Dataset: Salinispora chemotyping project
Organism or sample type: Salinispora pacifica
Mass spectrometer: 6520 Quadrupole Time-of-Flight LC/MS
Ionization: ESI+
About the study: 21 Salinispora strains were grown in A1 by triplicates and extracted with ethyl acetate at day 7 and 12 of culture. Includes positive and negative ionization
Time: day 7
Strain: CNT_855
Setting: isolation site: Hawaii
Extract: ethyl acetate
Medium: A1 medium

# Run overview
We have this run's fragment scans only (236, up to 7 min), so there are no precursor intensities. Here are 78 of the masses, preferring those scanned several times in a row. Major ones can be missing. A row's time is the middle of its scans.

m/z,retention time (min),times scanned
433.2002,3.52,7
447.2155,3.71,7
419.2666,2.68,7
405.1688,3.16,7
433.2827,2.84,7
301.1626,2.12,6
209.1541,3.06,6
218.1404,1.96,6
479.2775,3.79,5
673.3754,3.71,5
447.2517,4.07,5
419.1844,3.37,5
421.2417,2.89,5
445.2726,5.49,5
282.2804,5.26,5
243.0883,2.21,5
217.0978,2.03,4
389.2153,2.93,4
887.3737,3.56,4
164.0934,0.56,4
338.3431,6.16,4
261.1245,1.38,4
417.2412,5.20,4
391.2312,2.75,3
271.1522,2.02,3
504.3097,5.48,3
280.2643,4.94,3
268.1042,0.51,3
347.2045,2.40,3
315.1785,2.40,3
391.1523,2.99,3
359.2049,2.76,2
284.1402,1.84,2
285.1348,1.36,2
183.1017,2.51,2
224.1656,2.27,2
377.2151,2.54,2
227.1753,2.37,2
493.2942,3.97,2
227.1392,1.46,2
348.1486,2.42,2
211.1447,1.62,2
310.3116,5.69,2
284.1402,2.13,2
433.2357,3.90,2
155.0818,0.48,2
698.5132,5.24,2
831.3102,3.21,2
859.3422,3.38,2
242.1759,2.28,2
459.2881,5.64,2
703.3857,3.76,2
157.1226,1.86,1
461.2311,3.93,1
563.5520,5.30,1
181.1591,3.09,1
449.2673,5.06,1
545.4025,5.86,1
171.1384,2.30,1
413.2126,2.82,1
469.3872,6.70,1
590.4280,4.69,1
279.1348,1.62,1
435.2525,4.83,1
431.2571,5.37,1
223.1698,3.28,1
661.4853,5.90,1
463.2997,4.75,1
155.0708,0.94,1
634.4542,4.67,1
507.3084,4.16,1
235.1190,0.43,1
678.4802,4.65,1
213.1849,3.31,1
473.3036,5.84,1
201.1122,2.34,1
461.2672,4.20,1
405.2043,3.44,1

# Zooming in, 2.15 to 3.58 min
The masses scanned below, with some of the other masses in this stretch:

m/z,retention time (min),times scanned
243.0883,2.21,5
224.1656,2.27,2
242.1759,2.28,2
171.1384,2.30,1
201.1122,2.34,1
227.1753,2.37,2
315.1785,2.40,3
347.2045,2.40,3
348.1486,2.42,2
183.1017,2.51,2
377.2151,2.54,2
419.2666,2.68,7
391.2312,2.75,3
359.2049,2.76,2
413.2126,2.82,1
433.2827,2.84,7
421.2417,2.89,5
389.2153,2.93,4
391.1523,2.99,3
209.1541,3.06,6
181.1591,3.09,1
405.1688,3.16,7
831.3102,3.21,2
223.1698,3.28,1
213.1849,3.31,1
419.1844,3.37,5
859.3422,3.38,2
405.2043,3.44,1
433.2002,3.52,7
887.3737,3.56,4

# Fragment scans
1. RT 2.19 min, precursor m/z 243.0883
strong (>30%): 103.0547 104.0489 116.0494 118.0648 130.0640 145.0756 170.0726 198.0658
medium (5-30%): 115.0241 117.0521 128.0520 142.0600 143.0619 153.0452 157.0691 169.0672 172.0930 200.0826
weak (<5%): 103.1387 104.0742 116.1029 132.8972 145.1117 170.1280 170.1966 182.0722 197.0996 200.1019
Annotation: Level 3: C12H10N4O2 | [M+H]+ | lumichrome or isomer | c12cc(C)c(C)cc1nc1[nH]c(=O)[nH]c(=O)c1n2. Belongs to Pteridines and derivatives.
Peaks:
  200.0826: C11H10N3O+
  198.0658: C11H8N3O+
  182.0722: C11H8N3+
  145.0756: C9H9N2+
  130.0640: C9H8N+
  118.0648: C8H8N+
  116.0494: C8H6N+
  104.0489: C7H6N+
  103.0547: C8H7+

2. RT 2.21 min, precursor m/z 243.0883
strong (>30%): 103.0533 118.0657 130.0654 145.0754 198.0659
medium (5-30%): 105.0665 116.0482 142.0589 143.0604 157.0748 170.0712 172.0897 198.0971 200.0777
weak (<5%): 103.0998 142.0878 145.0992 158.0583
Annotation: Level 3: C12H10N4O2 | [M+H]+ | lumichrome or isomer | Cc1cc2nc3[nH]c(=O)[nH]c(=O)c3nc2cc1C. Belongs to Pteridines and derivatives.
Peaks:
  198.0659: C11H8N3O+
  170.0712: C10H8N3+
  145.0754: C9H9N2+
  143.0604: C9H7N2+
  130.0654: C9H8N+
  118.0657: C8H8N+
  116.0482: C8H6N+
  103.0533: C8H7+

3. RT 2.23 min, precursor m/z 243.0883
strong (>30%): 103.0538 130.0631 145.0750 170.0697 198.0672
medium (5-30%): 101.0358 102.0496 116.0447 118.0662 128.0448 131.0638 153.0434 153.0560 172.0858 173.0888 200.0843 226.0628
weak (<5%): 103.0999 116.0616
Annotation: [M+H]+ of C12H10N4O2. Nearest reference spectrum lumichrome, [nH]1c(=O)[nH]c2nc3cc(C)c(C)cc3nc2c1=O; the fit is partial, so an isomer is as likely. Compound class: Organoheterocyclic compounds > Pteridines and derivatives.
Peaks:
  198.0672: C11H8N3O+
  172.0858: C10H10N3+
  170.0697: C10H8N3+
  145.0750: C9H9N2+
  128.0448: C4H6N3O2+
  116.0447: C3H6N3O2+
  103.0538: C8H7+

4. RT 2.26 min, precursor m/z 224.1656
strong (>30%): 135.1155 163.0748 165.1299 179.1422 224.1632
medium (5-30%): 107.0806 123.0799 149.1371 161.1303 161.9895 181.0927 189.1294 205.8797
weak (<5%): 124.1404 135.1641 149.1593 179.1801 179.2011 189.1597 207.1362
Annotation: Ion formula probably C13H22NO2+. (p = 0.82).
Peaks:
  224.1632: C13H22NO2+ (precursor)
  207.1362: C13H19O2+
  179.1422: C12H19O+
  135.1155: C10H15+
  123.0799: C8H11O+

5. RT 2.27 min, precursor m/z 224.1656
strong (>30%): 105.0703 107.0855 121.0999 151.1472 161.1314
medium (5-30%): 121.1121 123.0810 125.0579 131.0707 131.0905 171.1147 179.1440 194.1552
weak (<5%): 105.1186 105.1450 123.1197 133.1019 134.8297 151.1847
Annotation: The ion is C13H22NO2+. (p = 0.97).
Peaks:
  179.1440: C12H19O+
  161.1314: C12H17+
  151.1472: C11H19+
  133.1019: C10H13+
  123.0810: C8H11O+
  121.0999: C9H13+
  107.0855: C8H11+
  105.0703: C8H9+

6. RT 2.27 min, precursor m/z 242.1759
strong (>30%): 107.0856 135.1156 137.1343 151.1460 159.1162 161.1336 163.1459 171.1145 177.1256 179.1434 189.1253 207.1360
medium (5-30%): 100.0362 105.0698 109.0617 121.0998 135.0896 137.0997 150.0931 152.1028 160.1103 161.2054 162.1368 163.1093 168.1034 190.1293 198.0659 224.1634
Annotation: The ion is C13H24NO3+.

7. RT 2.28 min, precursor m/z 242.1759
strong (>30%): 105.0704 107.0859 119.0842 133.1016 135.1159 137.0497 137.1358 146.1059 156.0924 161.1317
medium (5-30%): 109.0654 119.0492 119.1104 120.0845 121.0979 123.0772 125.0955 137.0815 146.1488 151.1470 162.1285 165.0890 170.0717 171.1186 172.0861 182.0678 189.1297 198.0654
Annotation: The ion is C13H24NO3+. (p = 0.90).
Peaks:
  162.1285: C11H16N+
  161.1317: C12H17+
  156.0924: C12H12+•
  151.1470: C11H19+
  135.1159: C10H15+
  133.1016: C10H13+
  125.0955: C8H13O+
  119.0842: C9H11+
  119.0492: C8H7O+
  109.0654: C7H9O+
  107.0859: C8H11+
  105.0704: C8H9+

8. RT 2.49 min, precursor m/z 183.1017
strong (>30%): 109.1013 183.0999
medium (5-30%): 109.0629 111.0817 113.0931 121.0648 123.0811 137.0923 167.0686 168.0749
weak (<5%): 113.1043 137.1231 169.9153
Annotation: Likely formula C10H14O3 ([M+H]+, ion C10H15O3+). (p = 0.88).
Ranked candidates for C10H14O3 [M+H]+:
  2,6-dimethyl-4,10-dioxatricyclo[5.2.1.02,6]decan-3-one, CC12COC(=O)C1(C)C1CCC2O1 7%
  CC12CCC(C=O)(OC1=O)C2(C)C 7%
  1,2,2-trimethyl-6-oxabicyclo[3.2.1]octane-7,8-dione, CC1(C)CCC2OC(=O)C1(C)C2=O 6%
  4,5-dimethyl-3a,4,5,6,7,7a-hexahydro-2-benzofuran-1,3-dione, CC1CCC2C(=O)OC(=O)C2C1C 3%
  something else 77%
Peaks:
  183.0999: C10H15O3+ (precursor)
  123.0811: C8H11O+
  121.0648: C8H9O+
  109.1013: C8H13+

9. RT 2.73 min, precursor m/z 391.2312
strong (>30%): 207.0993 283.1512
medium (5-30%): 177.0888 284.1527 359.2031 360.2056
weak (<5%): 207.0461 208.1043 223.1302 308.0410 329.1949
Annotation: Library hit: Hexa(methoxymethyl)melamine; C15H30N6O6; [M+H]+; COCN(COC)c1nc(N(COC)COC)nc(N(COC)COC)n1. Compound class: Organonitrogen compounds.
Peaks:
  359.2031: C14H27N6O5+
  283.1512: C13H21N3O4+•
  207.0993: C8H11N6O+
  177.0888: C7H9N6+

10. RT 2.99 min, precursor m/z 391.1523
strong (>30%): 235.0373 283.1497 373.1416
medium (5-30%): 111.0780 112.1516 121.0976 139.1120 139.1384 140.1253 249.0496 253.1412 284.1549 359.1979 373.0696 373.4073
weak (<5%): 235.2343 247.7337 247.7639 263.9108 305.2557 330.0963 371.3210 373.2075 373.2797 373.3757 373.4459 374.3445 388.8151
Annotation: Neutral losses: H2O to 373.1416. By mass alone: 139.1120 C9H15O+. Formula: undetermined. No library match.

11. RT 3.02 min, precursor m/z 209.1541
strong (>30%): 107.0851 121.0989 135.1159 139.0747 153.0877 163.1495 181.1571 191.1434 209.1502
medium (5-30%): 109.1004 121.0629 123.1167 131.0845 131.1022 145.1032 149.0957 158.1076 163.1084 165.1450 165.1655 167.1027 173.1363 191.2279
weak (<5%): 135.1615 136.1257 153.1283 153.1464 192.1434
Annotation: Neutral losses: H2O to 191.1434. By mass alone: 123.1167 C9H15+, 109.1004 C8H13+, 107.0851 C8H11+. Formula: undetermined. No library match.

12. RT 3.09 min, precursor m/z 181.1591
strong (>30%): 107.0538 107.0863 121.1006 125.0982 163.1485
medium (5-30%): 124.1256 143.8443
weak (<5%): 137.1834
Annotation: Likely formula C12H20O ([M+H]+, ion C12H21O+). (p = 0.89).
Peaks:
  163.1485: C12H19+
  121.1006: C9H13+
  107.0863: C8H11+

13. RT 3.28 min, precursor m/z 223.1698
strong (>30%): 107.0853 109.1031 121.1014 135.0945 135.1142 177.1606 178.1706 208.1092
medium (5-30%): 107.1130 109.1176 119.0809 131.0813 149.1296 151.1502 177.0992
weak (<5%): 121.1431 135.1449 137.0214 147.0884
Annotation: The ion is C14H23O2+.

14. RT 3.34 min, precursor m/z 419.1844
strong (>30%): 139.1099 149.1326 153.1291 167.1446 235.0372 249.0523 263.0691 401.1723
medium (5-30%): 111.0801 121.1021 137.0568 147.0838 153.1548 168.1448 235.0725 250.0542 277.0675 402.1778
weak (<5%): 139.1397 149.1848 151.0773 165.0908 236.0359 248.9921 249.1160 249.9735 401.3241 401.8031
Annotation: Neutral losses: H2O to 401.1723. By mass alone: 149.1326 C11H17+, 121.1021 C9H13+. Tentative formulas, best first: C24H28NaO5+, score 0.29. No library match.

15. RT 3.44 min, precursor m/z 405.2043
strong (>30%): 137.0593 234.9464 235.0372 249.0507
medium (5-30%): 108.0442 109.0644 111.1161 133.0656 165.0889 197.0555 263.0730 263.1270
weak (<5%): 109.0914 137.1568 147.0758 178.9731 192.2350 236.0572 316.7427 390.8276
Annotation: By mass alone: 111.1161 C8H15+. Formula: undetermined. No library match.

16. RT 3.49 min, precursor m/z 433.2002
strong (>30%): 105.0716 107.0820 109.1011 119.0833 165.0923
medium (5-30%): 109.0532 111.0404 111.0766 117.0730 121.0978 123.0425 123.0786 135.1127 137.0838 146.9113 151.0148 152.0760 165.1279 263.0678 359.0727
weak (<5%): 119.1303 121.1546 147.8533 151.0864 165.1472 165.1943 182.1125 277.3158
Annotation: Ion formula probably C25H30NaO5+. (p = 0.59).
Peaks:
  165.1279: C11H17O+
  123.0786: C6H12NaO+
  123.0425: C5H8NaO2+
  111.0404: C4H8NaO2+
  109.1011: C8H13+

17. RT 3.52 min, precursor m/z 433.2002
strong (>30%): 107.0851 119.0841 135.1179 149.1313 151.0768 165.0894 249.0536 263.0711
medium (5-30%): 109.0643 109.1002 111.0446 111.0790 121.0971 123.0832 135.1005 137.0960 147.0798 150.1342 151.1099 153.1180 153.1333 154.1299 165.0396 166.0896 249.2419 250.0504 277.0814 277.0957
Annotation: By mass alone: 135.1005 C6H15O3+, 111.0446 C6H7O2+, 107.0851 C8H11+. Formula: undetermined. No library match.

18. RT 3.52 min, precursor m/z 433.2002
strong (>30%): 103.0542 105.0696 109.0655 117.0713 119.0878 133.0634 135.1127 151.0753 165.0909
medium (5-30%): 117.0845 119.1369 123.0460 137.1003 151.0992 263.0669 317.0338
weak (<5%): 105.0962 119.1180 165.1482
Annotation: By mass alone: 109.0655 C7H9O+, 105.0696 C8H9+, 103.0542 C8H7+. Formula: undetermined. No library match.

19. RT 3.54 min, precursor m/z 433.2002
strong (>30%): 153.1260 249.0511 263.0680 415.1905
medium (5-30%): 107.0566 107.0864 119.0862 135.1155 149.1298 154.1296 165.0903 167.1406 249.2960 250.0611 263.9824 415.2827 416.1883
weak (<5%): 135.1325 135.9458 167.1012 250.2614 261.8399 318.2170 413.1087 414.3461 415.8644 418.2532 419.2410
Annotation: By mass alone: 119.0862 C9H11+, 107.0864 C8H11+. Formula: undetermined. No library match.

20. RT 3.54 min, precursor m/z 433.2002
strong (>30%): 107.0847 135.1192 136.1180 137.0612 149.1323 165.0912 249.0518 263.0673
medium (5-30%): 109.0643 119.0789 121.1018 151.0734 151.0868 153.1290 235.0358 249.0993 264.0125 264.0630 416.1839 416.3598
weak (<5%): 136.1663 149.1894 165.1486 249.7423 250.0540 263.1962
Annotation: By mass alone: 149.1323 C11H17+, 121.1018 C9H13+. Formula: undetermined. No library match.

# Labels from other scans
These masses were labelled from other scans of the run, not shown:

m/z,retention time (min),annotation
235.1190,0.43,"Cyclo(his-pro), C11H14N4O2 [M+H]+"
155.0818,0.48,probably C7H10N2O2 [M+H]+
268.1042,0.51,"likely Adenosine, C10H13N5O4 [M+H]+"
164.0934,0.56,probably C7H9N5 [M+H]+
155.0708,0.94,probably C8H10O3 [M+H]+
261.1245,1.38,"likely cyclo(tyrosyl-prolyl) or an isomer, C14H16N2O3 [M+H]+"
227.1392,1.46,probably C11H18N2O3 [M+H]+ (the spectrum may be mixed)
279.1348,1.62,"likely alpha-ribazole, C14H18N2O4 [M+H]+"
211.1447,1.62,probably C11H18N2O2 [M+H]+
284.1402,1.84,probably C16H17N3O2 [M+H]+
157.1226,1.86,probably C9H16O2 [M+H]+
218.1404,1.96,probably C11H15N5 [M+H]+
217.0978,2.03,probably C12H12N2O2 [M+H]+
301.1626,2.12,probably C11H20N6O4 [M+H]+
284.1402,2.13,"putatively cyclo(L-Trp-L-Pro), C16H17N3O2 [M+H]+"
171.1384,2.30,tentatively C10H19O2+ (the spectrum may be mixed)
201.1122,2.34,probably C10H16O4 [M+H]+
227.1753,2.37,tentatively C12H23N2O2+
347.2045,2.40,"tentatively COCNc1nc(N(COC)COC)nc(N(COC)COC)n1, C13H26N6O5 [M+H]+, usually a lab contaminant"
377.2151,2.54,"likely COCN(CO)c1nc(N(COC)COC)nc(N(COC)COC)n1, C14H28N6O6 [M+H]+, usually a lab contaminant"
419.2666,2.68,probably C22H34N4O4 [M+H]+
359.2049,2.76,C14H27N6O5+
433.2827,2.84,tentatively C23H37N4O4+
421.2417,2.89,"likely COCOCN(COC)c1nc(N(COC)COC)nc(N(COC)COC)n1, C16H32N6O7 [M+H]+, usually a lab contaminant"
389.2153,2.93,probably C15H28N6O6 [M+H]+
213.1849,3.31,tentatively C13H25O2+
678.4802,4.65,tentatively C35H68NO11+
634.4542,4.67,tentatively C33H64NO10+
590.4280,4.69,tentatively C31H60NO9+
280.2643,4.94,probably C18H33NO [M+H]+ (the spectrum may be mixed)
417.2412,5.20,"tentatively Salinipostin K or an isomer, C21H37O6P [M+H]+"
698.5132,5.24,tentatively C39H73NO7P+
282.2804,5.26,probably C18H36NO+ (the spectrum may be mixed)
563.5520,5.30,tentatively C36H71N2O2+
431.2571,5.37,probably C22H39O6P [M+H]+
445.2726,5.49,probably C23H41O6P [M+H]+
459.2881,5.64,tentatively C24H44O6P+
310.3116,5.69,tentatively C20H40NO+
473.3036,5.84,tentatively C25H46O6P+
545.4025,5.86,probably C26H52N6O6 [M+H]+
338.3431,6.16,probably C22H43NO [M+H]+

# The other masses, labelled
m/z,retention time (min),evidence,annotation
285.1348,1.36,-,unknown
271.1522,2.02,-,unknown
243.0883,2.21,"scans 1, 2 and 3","tentatively lumichrome or an isomer, C12H10N4O2 [M+H]+"
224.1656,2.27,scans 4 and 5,tentatively C13H22NO2+
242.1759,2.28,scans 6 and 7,probably C13H24NO3+
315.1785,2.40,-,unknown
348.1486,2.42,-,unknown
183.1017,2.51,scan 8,probably C10H14O3 [M+H]+
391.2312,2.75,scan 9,"putatively Hexa(methoxymethyl)melamine, C15H30N6O6 [M+H]+, usually a lab contaminant"
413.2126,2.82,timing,"probably [M+Na]+ of the molecule that gives 391.2312 (putatively Hexa(methoxymethyl)melamine), usually a lab contaminant"
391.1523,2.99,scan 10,unknown
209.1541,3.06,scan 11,unknown
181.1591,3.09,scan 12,probably C12H20O [M+H]+
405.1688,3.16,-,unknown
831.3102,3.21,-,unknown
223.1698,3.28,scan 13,probably C14H23O2+
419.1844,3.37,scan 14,unknown
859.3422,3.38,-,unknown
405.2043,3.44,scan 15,unknown
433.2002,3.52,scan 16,tentatively C25H30NaO5+
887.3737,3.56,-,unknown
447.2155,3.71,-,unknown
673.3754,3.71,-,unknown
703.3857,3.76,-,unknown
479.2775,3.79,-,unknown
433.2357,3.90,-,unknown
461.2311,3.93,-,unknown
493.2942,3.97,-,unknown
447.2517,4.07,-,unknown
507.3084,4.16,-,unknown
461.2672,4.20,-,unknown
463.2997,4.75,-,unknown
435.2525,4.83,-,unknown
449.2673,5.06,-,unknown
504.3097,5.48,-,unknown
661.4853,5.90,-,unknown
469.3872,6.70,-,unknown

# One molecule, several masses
- At 2.75 min, 2 masses probably come from one molecule, putatively Hexa(methoxymethyl)melamine (C15H30N6O6), usually a lab contaminant: 391.2312 [M+H]+ and 413.2126 [M+Na]+.